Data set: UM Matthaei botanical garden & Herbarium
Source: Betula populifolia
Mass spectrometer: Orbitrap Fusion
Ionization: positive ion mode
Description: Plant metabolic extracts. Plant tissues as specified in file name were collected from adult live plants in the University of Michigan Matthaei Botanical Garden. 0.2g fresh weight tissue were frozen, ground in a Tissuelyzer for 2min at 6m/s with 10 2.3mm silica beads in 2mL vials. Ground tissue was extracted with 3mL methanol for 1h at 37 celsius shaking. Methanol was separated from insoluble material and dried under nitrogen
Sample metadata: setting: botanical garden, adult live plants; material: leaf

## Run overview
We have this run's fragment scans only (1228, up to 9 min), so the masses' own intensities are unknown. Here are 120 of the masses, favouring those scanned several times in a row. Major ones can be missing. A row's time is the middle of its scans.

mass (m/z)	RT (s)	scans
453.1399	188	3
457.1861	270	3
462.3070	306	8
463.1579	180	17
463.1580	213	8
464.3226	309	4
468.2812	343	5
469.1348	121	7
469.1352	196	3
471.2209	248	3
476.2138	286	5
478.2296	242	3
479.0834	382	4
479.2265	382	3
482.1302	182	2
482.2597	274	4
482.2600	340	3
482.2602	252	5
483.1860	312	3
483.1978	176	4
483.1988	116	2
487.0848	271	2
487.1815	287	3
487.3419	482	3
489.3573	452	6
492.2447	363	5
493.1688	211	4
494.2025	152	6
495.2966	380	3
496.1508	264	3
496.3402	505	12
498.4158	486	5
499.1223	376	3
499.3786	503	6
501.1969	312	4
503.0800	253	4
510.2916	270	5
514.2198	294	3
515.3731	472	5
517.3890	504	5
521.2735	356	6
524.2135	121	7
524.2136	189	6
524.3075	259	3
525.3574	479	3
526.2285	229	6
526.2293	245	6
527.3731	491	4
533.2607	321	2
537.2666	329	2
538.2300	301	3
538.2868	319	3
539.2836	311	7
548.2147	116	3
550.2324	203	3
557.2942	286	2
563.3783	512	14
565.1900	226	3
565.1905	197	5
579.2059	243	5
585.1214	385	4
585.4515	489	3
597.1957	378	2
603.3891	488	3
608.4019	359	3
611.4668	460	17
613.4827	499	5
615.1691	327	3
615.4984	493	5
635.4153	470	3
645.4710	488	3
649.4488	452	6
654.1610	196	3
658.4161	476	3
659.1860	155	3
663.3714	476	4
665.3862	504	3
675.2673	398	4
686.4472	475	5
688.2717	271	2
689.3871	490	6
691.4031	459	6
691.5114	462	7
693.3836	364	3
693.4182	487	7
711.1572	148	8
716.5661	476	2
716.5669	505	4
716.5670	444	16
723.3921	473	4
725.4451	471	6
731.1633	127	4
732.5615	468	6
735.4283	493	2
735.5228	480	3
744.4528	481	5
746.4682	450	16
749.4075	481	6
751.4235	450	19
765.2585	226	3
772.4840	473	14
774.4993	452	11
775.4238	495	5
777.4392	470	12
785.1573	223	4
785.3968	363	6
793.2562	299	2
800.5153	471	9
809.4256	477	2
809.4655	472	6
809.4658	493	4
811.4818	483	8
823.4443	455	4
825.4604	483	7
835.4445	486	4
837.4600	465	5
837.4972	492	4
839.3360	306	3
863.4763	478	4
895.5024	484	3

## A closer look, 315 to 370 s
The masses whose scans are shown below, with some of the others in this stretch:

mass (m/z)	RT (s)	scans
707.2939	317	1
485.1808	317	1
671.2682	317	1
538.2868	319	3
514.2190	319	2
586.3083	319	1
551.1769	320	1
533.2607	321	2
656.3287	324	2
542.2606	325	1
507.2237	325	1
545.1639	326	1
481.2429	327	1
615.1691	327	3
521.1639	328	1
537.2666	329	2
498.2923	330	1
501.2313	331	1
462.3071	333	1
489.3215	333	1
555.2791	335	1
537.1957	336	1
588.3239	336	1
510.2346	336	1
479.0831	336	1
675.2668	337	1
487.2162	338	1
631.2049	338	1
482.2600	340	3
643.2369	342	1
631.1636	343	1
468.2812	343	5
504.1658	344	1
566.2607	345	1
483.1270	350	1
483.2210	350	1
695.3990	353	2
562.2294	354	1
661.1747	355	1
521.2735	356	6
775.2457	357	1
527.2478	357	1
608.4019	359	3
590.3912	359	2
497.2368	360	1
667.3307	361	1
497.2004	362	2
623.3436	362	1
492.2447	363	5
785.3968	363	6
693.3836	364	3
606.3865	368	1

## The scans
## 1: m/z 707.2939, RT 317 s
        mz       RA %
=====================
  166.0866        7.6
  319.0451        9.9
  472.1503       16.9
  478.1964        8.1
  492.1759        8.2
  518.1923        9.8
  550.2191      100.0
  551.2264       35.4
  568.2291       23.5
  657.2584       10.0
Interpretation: Ion C36H43N4O11+, likely [M+H]+ of C36H42N4O11; structure open. (p = 0.75).
Peak formulas, by exact mass:
m/z 166.0866 C9H12NO2+
m/z 319.0451 C15H11O8+
m/z 472.1503 C26H22N3O6+
m/z 492.1759 C26H26N3O7+
m/z 518.1923 C28H28N3O7+
m/z 550.2191 C29H32N3O8+
m/z 568.2291 C29H34N3O9+
m/z 657.2584 C35H37N4O9+

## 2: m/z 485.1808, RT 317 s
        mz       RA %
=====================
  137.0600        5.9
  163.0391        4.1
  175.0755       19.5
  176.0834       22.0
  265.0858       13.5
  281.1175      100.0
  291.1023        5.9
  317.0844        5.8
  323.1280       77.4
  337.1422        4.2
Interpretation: Best ion formula, uncertain: C26H29O9+. (p = 0.57).
Candidates for C26H28O9 [M+H]+, with the chance of each:
CC(=O)OCC1OC(c2cc(C(=O)CCc3ccc4occc4c3)c(O)cc2C)C(O)C(O)C1O, p=0.14
CC(=O)C(=C(C(C)=O)c1cccc(OC2OC(CO)C(O)C(O)C2O)c1C(C)=O)c1ccccc1, p=0.04
none of these, p=0.82
Peak formulas, by exact mass:
m/z 137.0600 C8H9O2+
m/z 163.0391 C9H7O3+
m/z 175.0755 C11H11O2+
m/z 176.0834 C11H12O2+•
m/z 265.0858 C17H13O3+
m/z 281.1175 C18H17O3+
m/z 291.1023 C19H15O3+
m/z 323.1280 C20H19O4+

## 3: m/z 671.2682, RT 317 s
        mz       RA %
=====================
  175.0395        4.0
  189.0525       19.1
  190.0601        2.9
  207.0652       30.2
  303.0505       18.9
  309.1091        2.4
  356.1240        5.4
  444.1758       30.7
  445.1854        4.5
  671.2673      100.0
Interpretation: Ion C33H44NaO13+, likely [M+Na]+ of C33H44O13; structure open. A better scan would help confirm this. (p = 0.82).
Peak formulas, by exact mass:
m/z 175.0395 C10H7O3+
m/z 189.0525 C9H10NaO3+
m/z 207.0652 C11H11O4+
m/z 303.0505 C15H11O7+
m/z 309.1091 C17H18NaO4+
m/z 356.1240 C18H21NaO6+•
m/z 444.1758 C22H29NaO8+•
m/z 671.2673 C33H44NaO13+ (precursor)

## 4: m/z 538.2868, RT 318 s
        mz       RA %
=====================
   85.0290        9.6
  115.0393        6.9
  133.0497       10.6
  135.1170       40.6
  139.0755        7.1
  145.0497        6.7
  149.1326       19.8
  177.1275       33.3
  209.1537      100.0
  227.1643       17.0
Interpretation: Ion C24H44NO12+, likely [M+NH4]+ of C24H40O12; structure open. (p = 0.99).
Peak formulas, by exact mass:
m/z 85.0290 C4H5O2+
m/z 115.0393 C5H7O3+
m/z 133.0497 C5H9O4+
m/z 135.1170 C10H15+
m/z 139.0755 C8H11O2+
m/z 145.0497 C6H9O4+
m/z 149.1326 C11H17+
m/z 177.1275 C12H17O+
m/z 209.1537 C13H21O2+
m/z 227.1643 C13H23O3+

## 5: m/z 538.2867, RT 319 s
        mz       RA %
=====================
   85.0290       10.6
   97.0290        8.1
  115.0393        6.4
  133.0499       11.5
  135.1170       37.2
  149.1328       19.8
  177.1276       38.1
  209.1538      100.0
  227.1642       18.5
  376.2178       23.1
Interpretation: Ion C24H44NO12+, likely [M+NH4]+ of C24H40O12; structure open. (p = 0.98).
Peak formulas, by exact mass:
m/z 85.0290 C4H5O2+
m/z 97.0290 C5H5O2+
m/z 115.0393 C5H7O3+
m/z 133.0499 C5H9O4+
m/z 135.1170 C10H15+
m/z 149.1328 C11H17+
m/z 177.1276 C12H17O+
m/z 209.1538 C13H21O2+
m/z 227.1642 C13H23O3+

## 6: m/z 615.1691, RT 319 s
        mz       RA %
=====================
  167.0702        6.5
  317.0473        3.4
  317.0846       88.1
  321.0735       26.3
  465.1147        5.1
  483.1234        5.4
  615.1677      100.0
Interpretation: Composition C28H32NaO14+; not identified further. (p = 0.98).
Candidates for C28H32O14 [M+Na]+, with the chance of each:
Agalloside, COc1ccc(-c2cc(=O)c3c(OC4OC(COC5OCC(O)C(O)C5O)C(O)C(O)C4O)cc(OC)cc3o2)cc1, p=0.12
COc1ccc(-c2cc(=O)c3c(OC)cc(OC4OC(COC5OCC(O)C(O)C5O)C(O)C(O)C4O)cc3o2)cc1, p=0.04
COc1ccc(-c2cc(=O)oc3cc(OC)cc(OC4OC(COC5OCC(O)C(O)C5O)C(O)C(O)C4O)c23)cc1, p=0.03
none of these, p=0.81
Peak formulas, by exact mass:
m/z 167.0702 C9H11O3+
m/z 317.0846 C11H18NaO9+
m/z 321.0735 C17H14NaO5+
m/z 465.1147 C23H22NaO9+
m/z 615.1677 C28H32NaO14+ (precursor)

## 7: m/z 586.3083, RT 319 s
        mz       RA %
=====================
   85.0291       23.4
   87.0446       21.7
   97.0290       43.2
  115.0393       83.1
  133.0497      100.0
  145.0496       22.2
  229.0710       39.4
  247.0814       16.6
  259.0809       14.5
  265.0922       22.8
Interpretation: Best ion formula, uncertain: C25H48NO14+. (p = 0.61).
Peak formulas, by exact mass:
m/z 85.0291 C4H5O2+
m/z 87.0446 C4H7O2+
m/z 97.0290 C5H5O2+
m/z 115.0393 C5H7O3+
m/z 133.0497 C5H9O4+
m/z 145.0496 C6H9O4+
m/z 229.0710 C10H13O6+
m/z 247.0814 C10H15O7+
m/z 259.0809 C11H15O7+
m/z 265.0922 C10H17O8+

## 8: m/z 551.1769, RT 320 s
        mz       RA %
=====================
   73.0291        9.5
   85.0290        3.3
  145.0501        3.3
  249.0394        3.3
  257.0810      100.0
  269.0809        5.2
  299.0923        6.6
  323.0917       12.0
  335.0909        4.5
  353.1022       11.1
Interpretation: Ion C26H31O13+, likely [M+H]+ of C26H30O13; structure open. (p = 0.99). Likely class: Flavonoids.
Candidates for C26H30O13 [M+H]+, with the chance of each:
O=C1CC(c2ccccc2)Oc2cc(OC3OC(COC4OCC(O)C(O)C4O)C(O)C(O)C3O)cc(O)c21 (in silico), p=0.13
O=C1CC(c2ccccc2)Oc2cc(OC3OC(CO)C(O)C(O)C3OC3OCC(O)C(O)C3O)cc(O)c21, p=0.06
none of these, p=0.81
Peak formulas, by exact mass:
m/z 73.0291 C3H5O2+
m/z 257.0810 C15H13O4+
m/z 269.0809 C16H13O4+
m/z 299.0923 C17H15O5+
m/z 323.0917 C19H15O5+
m/z 353.1022 C20H17O6+

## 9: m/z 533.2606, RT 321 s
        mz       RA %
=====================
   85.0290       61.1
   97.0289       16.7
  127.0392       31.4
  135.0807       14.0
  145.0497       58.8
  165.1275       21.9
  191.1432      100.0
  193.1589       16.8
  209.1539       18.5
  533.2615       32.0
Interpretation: Composition C25H41O12+; not identified further. (p = 0.98).
Peak formulas, by exact mass:
m/z 85.0290 C4H5O2+
m/z 97.0289 C5H5O2+
m/z 127.0392 C6H7O3+
m/z 135.0807 C9H11O+
m/z 145.0497 C6H9O4+
m/z 165.1275 C11H17O+
m/z 191.1432 C13H19O+
m/z 193.1589 C13H21O+
m/z 209.1539 C13H21O2+
m/z 533.2615 C25H41O12+ (precursor)

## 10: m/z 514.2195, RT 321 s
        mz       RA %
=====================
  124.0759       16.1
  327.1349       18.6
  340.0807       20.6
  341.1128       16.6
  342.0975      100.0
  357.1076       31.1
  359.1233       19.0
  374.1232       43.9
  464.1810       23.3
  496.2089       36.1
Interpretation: Best ion formula, uncertain: C26H32N3O8+. A better scan would help confirm this. (p = 0.70).
Peak formulas, by exact mass:
m/z 124.0759 C7H10NO+
m/z 327.1349 C18H19N2O4+
m/z 340.0807 C18H14NO6+
m/z 341.1128 C18H17N2O5+
m/z 342.0975 C18H16NO6+
m/z 357.1076 C18H17N2O6+
m/z 359.1233 C18H19N2O6+
m/z 374.1232 C19H20NO7+
m/z 464.1810 C25H26N3O6+
m/z 496.2089 C26H30N3O7+ (loss of H2O)

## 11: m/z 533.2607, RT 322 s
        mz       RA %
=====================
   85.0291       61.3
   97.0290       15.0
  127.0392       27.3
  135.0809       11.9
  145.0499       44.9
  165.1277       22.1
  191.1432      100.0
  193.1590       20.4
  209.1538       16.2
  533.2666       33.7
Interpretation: Composition C25H41O12+; not identified further. (p = 0.98).
Peak formulas, by exact mass:
m/z 85.0291 C4H5O2+
m/z 97.0290 C5H5O2+
m/z 127.0392 C6H7O3+
m/z 135.0809 C9H11O+
m/z 145.0499 C6H9O4+
m/z 165.1277 C11H17O+
m/z 191.1432 C13H19O+
m/z 193.1590 C13H21O+
m/z 209.1538 C13H21O2+
m/z 533.2666 C25H41O12+ (precursor)

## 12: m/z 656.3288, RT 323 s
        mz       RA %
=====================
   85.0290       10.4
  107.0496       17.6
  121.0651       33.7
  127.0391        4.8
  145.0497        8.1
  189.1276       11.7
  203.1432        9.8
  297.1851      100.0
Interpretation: Ion C32H50NO13+, likely [M+NH4]+ of C32H46O13; structure open. (p = 0.93).
Peak formulas, by exact mass:
m/z 85.0290 C4H5O2+
m/z 107.0496 C7H7O+
m/z 121.0651 C8H9O+
m/z 127.0391 C6H7O3+
m/z 145.0497 C6H9O4+
m/z 189.1276 C13H17O+
m/z 203.1432 C14H19O+
m/z 297.1851 C20H25O2+

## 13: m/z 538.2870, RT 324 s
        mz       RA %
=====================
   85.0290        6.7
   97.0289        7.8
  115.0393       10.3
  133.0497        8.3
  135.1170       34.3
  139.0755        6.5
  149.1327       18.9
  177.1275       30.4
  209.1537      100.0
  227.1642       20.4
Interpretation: Ion C24H44NO12+, likely [M+NH4]+ of C24H40O12; structure open. (p = 0.99).
Peak formulas, by exact mass:
m/z 85.0290 C4H5O2+
m/z 97.0289 C5H5O2+
m/z 115.0393 C5H7O3+
m/z 133.0497 C5H9O4+
m/z 135.1170 C10H15+
m/z 139.0755 C8H11O2+
m/z 149.1327 C11H17+
m/z 177.1275 C12H17O+
m/z 209.1537 C13H21O2+
m/z 227.1642 C13H23O3+

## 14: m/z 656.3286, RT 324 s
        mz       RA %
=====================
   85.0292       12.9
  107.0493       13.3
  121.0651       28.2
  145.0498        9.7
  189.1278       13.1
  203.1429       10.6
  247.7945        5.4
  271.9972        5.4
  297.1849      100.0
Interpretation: Ion C32H50NO13+, likely [M+NH4]+ of C32H46O13; structure open. (p = 0.93).
Peak formulas, by exact mass:
m/z 85.0292 C4H5O2+
m/z 107.0493 C7H7O+
m/z 121.0651 C8H9O+
m/z 145.0498 C6H9O4+
m/z 189.1278 C13H17O+
m/z 203.1429 C14H19O+
m/z 297.1849 C20H25O2+

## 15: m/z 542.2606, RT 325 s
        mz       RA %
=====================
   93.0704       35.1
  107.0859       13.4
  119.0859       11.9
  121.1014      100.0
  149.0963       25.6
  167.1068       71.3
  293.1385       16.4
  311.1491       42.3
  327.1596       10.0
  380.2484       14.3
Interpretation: Ion C26H40NO11+, likely [M+NH4]+ of C26H36O11; structure open. (p = 0.96).
Peak formulas, by exact mass:
m/z 93.0704 C7H9+
m/z 107.0859 C8H11+
m/z 119.0859 C9H11+
m/z 121.1014 C9H13+
m/z 149.0963 C10H13O+
m/z 167.1068 C10H15O2+
m/z 293.1385 C16H21O5+
m/z 311.1491 C16H23O6+

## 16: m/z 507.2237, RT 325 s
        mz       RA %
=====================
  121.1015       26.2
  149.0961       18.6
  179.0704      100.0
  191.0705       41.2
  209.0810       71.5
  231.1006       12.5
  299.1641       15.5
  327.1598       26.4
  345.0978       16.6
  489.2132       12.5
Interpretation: Comes out with scan 15, and the two masses fit one molecule, C26H36O11, as [M+NH4]+ there and [M+H-H2O]+ here. So this ion is probably C26H35O10+.
Peak formulas, by exact mass:
m/z 121.1015 C9H13+
m/z 149.0961 C10H13O+
m/z 179.0704 C10H11O3+
m/z 191.0705 C11H11O3+
m/z 209.0810 C11H13O4+
m/z 299.1641 C19H23O3+
m/z 327.1598 C20H23O4+
m/z 345.0978 C18H17O7+
m/z 489.2132 C26H33O9+ (loss of H2O)

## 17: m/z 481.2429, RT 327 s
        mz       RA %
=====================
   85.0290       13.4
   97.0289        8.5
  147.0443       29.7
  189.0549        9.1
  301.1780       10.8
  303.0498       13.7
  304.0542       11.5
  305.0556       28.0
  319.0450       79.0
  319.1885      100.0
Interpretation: By mass alone: 97.0289 C5H5O2+, 85.0290 C4H5O2+.

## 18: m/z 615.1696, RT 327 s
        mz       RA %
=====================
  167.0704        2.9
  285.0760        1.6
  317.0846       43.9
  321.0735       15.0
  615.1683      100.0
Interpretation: Composition C28H32NaO14+; not identified further. (p = 0.98).
Candidates for C28H32O14 [M+Na]+, with the chance of each:
Agalloside, COc1ccc(-c2cc(=O)c3c(OC4OC(COC5OCC(O)C(O)C5O)C(O)C(O)C4O)cc(OC)cc3o2)cc1, p=0.13
COc1ccc(-c2cc(=O)c3c(OC)cc(OC4OC(COC5OCC(O)C(O)C5O)C(O)C(O)C4O)cc3o2)cc1, p=0.04
COc1ccc(-c2cc(=O)oc3cc(OC)cc(OC4OC(COC5OCC(O)C(O)C5O)C(O)C(O)C4O)c23)cc1, p=0.03
none of these, p=0.80
Peak formulas, by exact mass:
m/z 167.0704 C9H11O3+
m/z 317.0846 C11H18NaO9+
m/z 321.0735 C17H14NaO5+
m/z 615.1683 C28H32NaO14+ (precursor)

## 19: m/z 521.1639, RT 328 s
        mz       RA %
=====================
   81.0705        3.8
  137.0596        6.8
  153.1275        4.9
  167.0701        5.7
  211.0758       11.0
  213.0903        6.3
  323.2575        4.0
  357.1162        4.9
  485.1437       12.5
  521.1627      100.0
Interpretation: Best ion formula, uncertain: C23H30NaO12+. A better scan would help confirm this. (p = 0.72).
Peak formulas, by exact mass:
m/z 81.0705 C6H9+
m/z 137.0596 C8H9O2+
m/z 153.1275 C10H17O+
m/z 167.0701 C9H11O3+
m/z 211.0758 C14H11O2+
m/z 357.1162 C14H22NaO9+
m/z 521.1627 C23H30NaO12+ (precursor)

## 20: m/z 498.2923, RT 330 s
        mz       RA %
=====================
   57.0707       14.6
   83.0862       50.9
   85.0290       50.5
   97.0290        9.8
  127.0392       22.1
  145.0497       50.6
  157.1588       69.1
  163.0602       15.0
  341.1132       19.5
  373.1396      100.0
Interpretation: Ion C22H44NO11+, likely [M+NH4]+ of C22H40O11; structure open. (p = 0.95).
Candidates for C22H40O11 [M+NH4]+, with the chance of each:
CC(C)=CCCC(C)CCOC1OC(CO)C(OC2OC(CO)C(O)C(O)C2O)C(O)C1O, p=0.08
CC1CCC(C(C)C)C(OC2OC(CO)C(O)C(O)C2OC2OC(CO)C(O)C(O)C2O)C1, p=0.04
none of these, p=0.88
Peak formulas, by exact mass:
m/z 57.0707 C4H9+
m/z 83.0862 C6H11+
m/z 85.0290 C4H5O2+
m/z 97.0290 C5H5O2+
m/z 127.0392 C6H7O3+
m/z 145.0497 C6H9O4+
m/z 157.1588 C10H21O+
m/z 163.0602 C6H11O5+

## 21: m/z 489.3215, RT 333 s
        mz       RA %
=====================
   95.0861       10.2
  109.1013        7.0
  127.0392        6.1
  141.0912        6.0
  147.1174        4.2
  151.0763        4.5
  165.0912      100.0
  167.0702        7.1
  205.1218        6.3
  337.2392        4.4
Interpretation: Composition C29H45O6+; not identified further. (p = 0.99). Likely class: Prenol lipids.
Peak formulas, by exact mass:
m/z 95.0861 C7H11+
m/z 109.1013 C8H13+
m/z 127.0392 C6H7O3+
m/z 141.0912 C8H13O2+
m/z 147.1174 C11H15+
m/z 151.0763 C9H11O2+
m/z 165.0912 C10H13O2+
m/z 167.0702 C9H11O3+
m/z 205.1218 C13H17O2+
m/z 337.2392 C20H33O4+

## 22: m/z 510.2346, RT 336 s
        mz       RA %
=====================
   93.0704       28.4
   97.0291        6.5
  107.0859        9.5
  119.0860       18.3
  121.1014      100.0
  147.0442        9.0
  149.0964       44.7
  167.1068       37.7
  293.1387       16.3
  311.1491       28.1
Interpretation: Ion C25H36NO10+, likely [M+NH4]+ of C25H32O10; structure open. (p = 0.98).
Peak formulas, by exact mass:
m/z 93.0704 C7H9+
m/z 97.0291 C5H5O2+
m/z 107.0859 C8H11+
m/z 119.0860 C9H11+
m/z 121.1014 C9H13+
m/z 147.0442 C9H7O2+
m/z 149.0964 C10H13O+
m/z 167.1068 C10H15O2+
m/z 293.1387 C16H21O5+
m/z 311.1491 C16H23O6+

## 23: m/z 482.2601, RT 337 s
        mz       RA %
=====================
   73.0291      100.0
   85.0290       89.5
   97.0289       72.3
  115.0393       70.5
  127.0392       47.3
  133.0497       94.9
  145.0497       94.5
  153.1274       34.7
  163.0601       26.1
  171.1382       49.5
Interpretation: Ion C21H40NO11+, likely [M+NH4]+ of C21H36O11; structure open. (p = 0.97).
Peak formulas, by exact mass:
m/z 73.0291 C3H5O2+
m/z 85.0290 C4H5O2+
m/z 97.0289 C5H5O2+
m/z 115.0393 C5H7O3+
m/z 127.0392 C6H7O3+
m/z 133.0497 C5H9O4+
m/z 145.0497 C6H9O4+
m/z 153.1274 C10H17O+
m/z 163.0601 C6H11O5+
m/z 171.1382 C10H19O2+

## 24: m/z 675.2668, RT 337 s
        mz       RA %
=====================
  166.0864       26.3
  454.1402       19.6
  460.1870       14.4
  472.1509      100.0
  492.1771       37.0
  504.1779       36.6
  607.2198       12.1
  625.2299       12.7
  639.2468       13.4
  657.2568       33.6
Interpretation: Ion C35H39N4O10+, likely [M+H]+ of C35H38N4O10; structure open. (p = 0.99). Likely class: Tetrapyrroles and derivatives.
Peak formulas, by exact mass:
m/z 166.0864 C9H12NO2+
m/z 454.1402 C26H20N3O5+
m/z 460.1870 C26H26N3O5+
m/z 472.1509 C26H22N3O6+
m/z 492.1771 C26H26N3O7+
m/z 504.1779 C27H26N3O7+
m/z 607.2198 C34H31N4O7+
m/z 625.2299 C34H33N4O8+
m/z 639.2468 C35H35N4O8+ (loss of 2 H2O)
m/z 657.2568 C35H37N4O9+ (loss of H2O)

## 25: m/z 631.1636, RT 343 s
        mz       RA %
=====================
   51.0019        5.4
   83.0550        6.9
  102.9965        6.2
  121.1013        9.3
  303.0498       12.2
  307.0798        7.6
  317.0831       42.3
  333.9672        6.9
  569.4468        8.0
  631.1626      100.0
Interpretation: Composition C28H32NaO15+; not identified further. (p = 0.98).
Candidates for C28H32O15 [M+Na]+, with the chance of each:
Kakkalide, COc1ccc(-c2coc3cc(OC4OC(COC5OCC(O)C(O)C5O)C(O)C(O)C4O)c(OC)c(O)c3c2=O)cc1, p=0.20
none of these, p=0.80
Peak formulas, by exact mass:
m/z 121.1013 C9H13+
m/z 307.0798 C13H16NaO7+
m/z 317.0831 C20H13O4+
m/z 631.1626 C28H32NaO15+ (precursor)

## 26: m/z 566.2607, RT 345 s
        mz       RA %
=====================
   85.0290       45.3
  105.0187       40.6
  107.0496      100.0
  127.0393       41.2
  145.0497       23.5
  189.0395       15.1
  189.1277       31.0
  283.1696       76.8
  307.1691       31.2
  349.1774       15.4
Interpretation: Ion C28H40NO11+, likely [M+NH4]+ of C28H36O11; structure open. (p = 0.99).
Candidates for C28H36O11 [M+NH4]+, with the chance of each:
O=C(O)CC(=O)OCC1OC(OC(CCCCc2ccc(O)cc2)CCc2ccc(O)cc2)C(O)C(O)C1O (in silico), p=0.16
none of these, p=0.84
Peak formulas, by exact mass:
m/z 85.0290 C4H5O2+
m/z 105.0187 C3H5O4+
m/z 107.0496 C7H7O+
m/z 127.0393 C6H7O3+
m/z 145.0497 C6H9O4+
m/z 189.0395 C7H9O6+
m/z 189.1277 C13H17O+
m/z 283.1696 C19H23O2+
m/z 307.1691 C21H23O2+

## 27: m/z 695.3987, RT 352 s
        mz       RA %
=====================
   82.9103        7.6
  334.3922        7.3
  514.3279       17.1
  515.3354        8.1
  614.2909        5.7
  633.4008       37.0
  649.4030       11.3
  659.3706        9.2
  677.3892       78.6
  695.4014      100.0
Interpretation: Ion C42H52FN4O4+; neutral C42H51FN4O4, RDBE 19; structure open.
Peak formulas, by exact mass:
m/z 514.3279 C35H43FO2+•
m/z 515.3354 C35H44FO2+
m/z 633.4008 C41H50FN4O+ (loss of CH2O3)
m/z 659.3706 C42H49N3O4+•
m/z 677.3892 C42H50FN4O3+ (loss of H2O)
m/z 695.4014 C42H52FN4O4+ (precursor)

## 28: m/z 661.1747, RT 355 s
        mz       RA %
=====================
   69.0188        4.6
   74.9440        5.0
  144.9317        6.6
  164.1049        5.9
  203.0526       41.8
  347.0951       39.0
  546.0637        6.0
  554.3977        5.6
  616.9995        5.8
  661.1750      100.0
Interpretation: Best ion formula, uncertain: C29H34NaO16+. (p = 0.88).
Peak formulas, by exact mass:
m/z 203.0526 C6H12NaO6+
m/z 347.0951 C12H20NaO10+
m/z 546.0637 C22H19NaO15+•
m/z 661.1750 C29H34NaO16+ (precursor)

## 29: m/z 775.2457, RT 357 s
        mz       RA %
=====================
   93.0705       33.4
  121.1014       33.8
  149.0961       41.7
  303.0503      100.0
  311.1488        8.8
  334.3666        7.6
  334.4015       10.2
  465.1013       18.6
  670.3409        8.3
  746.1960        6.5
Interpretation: By mass alone: 121.1014 C9H13+, 93.0705 C7H9+.

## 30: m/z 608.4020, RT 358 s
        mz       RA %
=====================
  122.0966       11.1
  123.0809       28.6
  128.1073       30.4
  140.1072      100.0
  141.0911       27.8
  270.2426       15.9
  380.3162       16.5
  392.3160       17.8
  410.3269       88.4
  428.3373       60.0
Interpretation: By mass alone: 128.1073 C7H14NO+, 123.0809 C8H11O+, 122.0966 C8H12N+. Tentative formulas, best first: C30H58NO11+ 0.17.

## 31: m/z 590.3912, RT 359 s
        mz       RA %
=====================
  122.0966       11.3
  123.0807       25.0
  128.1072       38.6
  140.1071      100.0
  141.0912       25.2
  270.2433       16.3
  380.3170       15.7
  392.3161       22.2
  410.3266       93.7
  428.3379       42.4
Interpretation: Losses from the precursor: C6H10O5 to 428.3379. By mass alone: 123.0807 C8H11O+, 122.0966 C8H12N+. Tentative formulas, best first: C30H56NO10+ 0.49.

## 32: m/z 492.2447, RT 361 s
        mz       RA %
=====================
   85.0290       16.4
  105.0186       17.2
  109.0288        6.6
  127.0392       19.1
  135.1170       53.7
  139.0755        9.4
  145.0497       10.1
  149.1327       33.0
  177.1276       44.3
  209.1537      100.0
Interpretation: Ion C22H38NO11+, likely [M+NH4]+ of C22H34O11; structure open. (p = 1.00).
Candidates for C22H34O11 [M+NH4]+, with the chance of each:
CCC=CCC1C(CC(=O)OC)CCC1OC1OC(COC(=O)CC(=O)O)C(O)C(O)C1O (in silico), p=0.15
none of these, p=0.85
Peak formulas, by exact mass:
m/z 85.0290 C4H5O2+
m/z 105.0186 C3H5O4+
m/z 109.0288 C6H5O2+
m/z 127.0392 C6H7O3+
m/z 135.1170 C10H15+
m/z 139.0755 C8H11O2+
m/z 145.0497 C6H9O4+
m/z 149.1327 C11H17+
m/z 177.1276 C12H17O+
m/z 209.1537 C13H21O2+

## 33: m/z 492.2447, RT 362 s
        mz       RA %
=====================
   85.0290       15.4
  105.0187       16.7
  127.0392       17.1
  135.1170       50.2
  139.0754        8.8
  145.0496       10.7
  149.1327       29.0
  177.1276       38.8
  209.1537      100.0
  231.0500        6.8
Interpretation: Ion C22H38NO11+, likely [M+NH4]+ of C22H34O11; structure open. (p = 1.00).
Candidates for C22H34O11 [M+NH4]+, with the chance of each:
CCC=CCC1C(CC(=O)OC)CCC1OC1OC(COC(=O)CC(=O)O)C(O)C(O)C1O (in silico), p=0.15
none of these, p=0.85
Peak formulas, by exact mass:
m/z 85.0290 C4H5O2+
m/z 105.0187 C3H5O4+
m/z 127.0392 C6H7O3+
m/z 135.1170 C10H15+
m/z 139.0754 C8H11O2+
m/z 145.0496 C6H9O4+
m/z 149.1327 C11H17+
m/z 177.1276 C12H17O+
m/z 209.1537 C13H21O2+
m/z 231.0500 C9H11O7+

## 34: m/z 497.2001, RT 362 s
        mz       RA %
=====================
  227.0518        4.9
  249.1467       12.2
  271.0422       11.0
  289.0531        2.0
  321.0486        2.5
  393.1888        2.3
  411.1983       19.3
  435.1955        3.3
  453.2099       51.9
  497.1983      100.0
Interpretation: Appears at about the same time as scan 32, and together they fit one molecule, C22H34O11, as [M+NH4]+ there and [M+Na]+ here. That would make the ion C22H34NaO11+.
Peak formulas, by exact mass:
m/z 249.1467 C13H22NaO3+
m/z 271.0422 C9H12NaO8+
m/z 393.1888 C19H30NaO7+
m/z 411.1983 C19H32NaO8+ (loss of C3H2O3)
m/z 453.2099 C21H34NaO9+ (loss of CO2)
m/z 497.1983 C22H34NaO11+ (precursor)

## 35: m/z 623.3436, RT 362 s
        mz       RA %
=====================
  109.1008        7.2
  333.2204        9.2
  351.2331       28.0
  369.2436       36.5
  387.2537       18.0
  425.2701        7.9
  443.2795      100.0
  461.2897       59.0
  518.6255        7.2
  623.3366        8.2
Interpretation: Composition C33H51O11+; not identified further. (p = 0.99).
Peak formulas, by exact mass:
m/z 109.1008 C8H13+
m/z 333.2204 C24H29O+
m/z 351.2331 C24H31O2+
m/z 369.2436 C24H33O3+
m/z 387.2537 C24H35O4+
m/z 425.2701 C27H37O4+
m/z 443.2795 C27H39O5+
m/z 461.2897 C27H41O6+
m/z 623.3366 C33H51O11+ (precursor)

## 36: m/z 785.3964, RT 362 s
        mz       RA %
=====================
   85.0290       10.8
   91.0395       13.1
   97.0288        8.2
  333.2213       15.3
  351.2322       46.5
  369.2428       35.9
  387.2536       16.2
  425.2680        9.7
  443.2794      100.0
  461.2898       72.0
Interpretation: Best ion formula, uncertain: C39H61O16+. (p = 0.82). Likely class: Steroids and steroid derivatives.
Peak formulas, by exact mass:
m/z 85.0290 C4H5O2+
m/z 91.0395 C3H7O3+
m/z 97.0288 C5H5O2+
m/z 333.2213 C24H29O+
m/z 351.2322 C24H31O2+
m/z 369.2428 C24H33O3+
m/z 387.2536 C24H35O4+
m/z 425.2680 C27H37O4+
m/z 443.2794 C27H39O5+
m/z 461.2898 C27H41O6+

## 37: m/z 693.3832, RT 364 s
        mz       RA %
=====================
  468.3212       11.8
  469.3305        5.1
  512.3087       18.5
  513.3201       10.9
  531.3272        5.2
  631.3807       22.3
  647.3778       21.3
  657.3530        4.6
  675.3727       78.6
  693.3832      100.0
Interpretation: Ion C35H58NaO12+, likely [M+Na]+ of C35H58O12; structure open. (p = 0.77).
Peak formulas, by exact mass:
m/z 468.3212 C28H45NaO4+•
m/z 513.3201 C29H46NaO6+
m/z 631.3807 C34H56NaO9+ (loss of CH2O3)
m/z 647.3778 C34H56NaO10+ (loss of CH2O2)
m/z 675.3727 C35H56NaO11+ (loss of H2O)
m/z 693.3832 C35H58NaO12+ (precursor)

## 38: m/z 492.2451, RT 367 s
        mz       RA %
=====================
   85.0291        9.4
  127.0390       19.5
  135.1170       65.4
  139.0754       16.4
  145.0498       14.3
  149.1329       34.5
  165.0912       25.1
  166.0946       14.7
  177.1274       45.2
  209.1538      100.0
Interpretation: Ion C22H38NO11+, likely [M+NH4]+ of C22H34O11; structure open. (p = 0.97).
Candidates for C22H34O11 [M+NH4]+, with the chance of each:
CCC=CCC1C(CC(=O)OC)CCC1OC1OC(COC(=O)CC(=O)O)C(O)C(O)C1O (in silico), p=0.15
none of these, p=0.85
Peak formulas, by exact mass:
m/z 85.0291 C4H5O2+
m/z 127.0390 C6H7O3+
m/z 135.1170 C10H15+
m/z 139.0754 C8H11O2+
m/z 145.0498 C6H9O4+
m/z 149.1329 C11H17+
m/z 165.0912 C10H13O2+
m/z 177.1274 C12H17O+
m/z 209.1538 C13H21O2+

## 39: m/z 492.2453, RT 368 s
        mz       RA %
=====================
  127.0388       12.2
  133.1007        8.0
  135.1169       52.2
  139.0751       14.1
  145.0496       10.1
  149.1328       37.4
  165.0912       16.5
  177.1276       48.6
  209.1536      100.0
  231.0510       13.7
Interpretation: Ion C22H38NO11+, likely [M+NH4]+ of C22H34O11; structure open. (p = 0.97).
Candidates for C22H34O11 [M+NH4]+, with the chance of each:
CCC=CCC1C(CC(=O)OC)CCC1OC1OC(COC(=O)CC(=O)O)C(O)C(O)C1O (in silico), p=0.15
none of these, p=0.85
Peak formulas, by exact mass:
m/z 127.0388 C6H7O3+
m/z 133.1007 C10H13+
m/z 135.1169 C10H15+
m/z 139.0751 C8H11O2+
m/z 145.0496 C6H9O4+
m/z 149.1328 C11H17+
m/z 165.0912 C10H13O2+
m/z 177.1276 C12H17O+
m/z 209.1536 C13H21O2+
m/z 231.0510 C9H11O7+

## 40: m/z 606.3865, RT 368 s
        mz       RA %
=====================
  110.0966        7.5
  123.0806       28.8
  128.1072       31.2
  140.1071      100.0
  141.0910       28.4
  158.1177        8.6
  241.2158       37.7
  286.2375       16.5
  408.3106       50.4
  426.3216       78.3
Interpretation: By mass alone: 128.1072 C7H14NO+, 110.0966 C7H12N+. Tentative formulas, best first: C30H56NO11+ 0.15.

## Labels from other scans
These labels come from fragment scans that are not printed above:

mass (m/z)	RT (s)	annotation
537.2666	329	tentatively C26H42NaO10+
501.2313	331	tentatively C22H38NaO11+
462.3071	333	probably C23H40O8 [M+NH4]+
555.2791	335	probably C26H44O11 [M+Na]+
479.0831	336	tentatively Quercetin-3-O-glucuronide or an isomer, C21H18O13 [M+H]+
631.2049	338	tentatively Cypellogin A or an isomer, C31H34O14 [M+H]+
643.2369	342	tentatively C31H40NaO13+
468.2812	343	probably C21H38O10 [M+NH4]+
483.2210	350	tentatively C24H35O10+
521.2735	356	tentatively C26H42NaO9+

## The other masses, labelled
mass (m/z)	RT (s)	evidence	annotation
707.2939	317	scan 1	probably C36H42N4O11 [M+H]+
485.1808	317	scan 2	tentatively C26H29O9+
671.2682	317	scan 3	probably C33H44O13 [M+Na]+
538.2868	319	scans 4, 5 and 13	probably C24H40O12 [M+NH4]+
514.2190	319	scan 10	tentatively C26H32N3O8+
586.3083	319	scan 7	tentatively C25H48NO14+
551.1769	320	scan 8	probably C26H30O13 [M+H]+
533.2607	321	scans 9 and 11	C25H41O12+
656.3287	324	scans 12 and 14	probably C32H46O13 [M+NH4]+
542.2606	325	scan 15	probably C26H36O11 [M+NH4]+
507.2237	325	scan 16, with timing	probably [M+H-H2O]+ of the molecule that gives 542.2606 (C26H36O11)
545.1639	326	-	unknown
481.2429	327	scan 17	unknown
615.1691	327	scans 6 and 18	C28H32NaO14+
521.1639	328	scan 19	tentatively C23H30NaO12+
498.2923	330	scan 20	probably C22H40O11 [M+NH4]+
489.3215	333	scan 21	C29H45O6+
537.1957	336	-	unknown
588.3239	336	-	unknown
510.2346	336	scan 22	probably C25H32O10 [M+NH4]+
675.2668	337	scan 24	probably C35H38N4O10 [M+H]+
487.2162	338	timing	probably [M+Na]+ of the molecule that gives 482.2600 (C21H36O11)
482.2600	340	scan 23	probably C21H36O11 [M+NH4]+
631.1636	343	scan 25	C28H32NaO15+
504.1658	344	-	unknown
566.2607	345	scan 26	probably C28H36O11 [M+NH4]+
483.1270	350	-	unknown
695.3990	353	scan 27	C42H52FN4O4+
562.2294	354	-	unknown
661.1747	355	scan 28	tentatively C29H34NaO16+
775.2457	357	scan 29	unknown
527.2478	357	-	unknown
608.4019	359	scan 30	unknown
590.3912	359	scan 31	unknown
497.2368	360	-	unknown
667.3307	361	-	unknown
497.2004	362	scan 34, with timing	probably [M+Na]+ of the molecule that gives 492.2447 (C22H34O11)
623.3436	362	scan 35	C33H51O11+
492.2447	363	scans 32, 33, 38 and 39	probably C22H34O11 [M+NH4]+
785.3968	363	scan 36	tentatively C39H61O16+
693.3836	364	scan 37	probably C35H58O12 [M+Na]+
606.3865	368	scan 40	unknown

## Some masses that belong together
- At 325 s, 2 masses probably come from one molecule, C26H36O11: 542.2606 [M+NH4]+ and 507.2237 [M+H-H2O]+.
- At 340 s, 2 masses probably come from one molecule, C21H36O11: 482.2600 [M+NH4]+ and 487.2162 [M+Na]+.
- At 363 s, 2 masses probably come from one molecule, C22H34O11: 492.2447 [M+NH4]+ and 497.2004 [M+Na]+.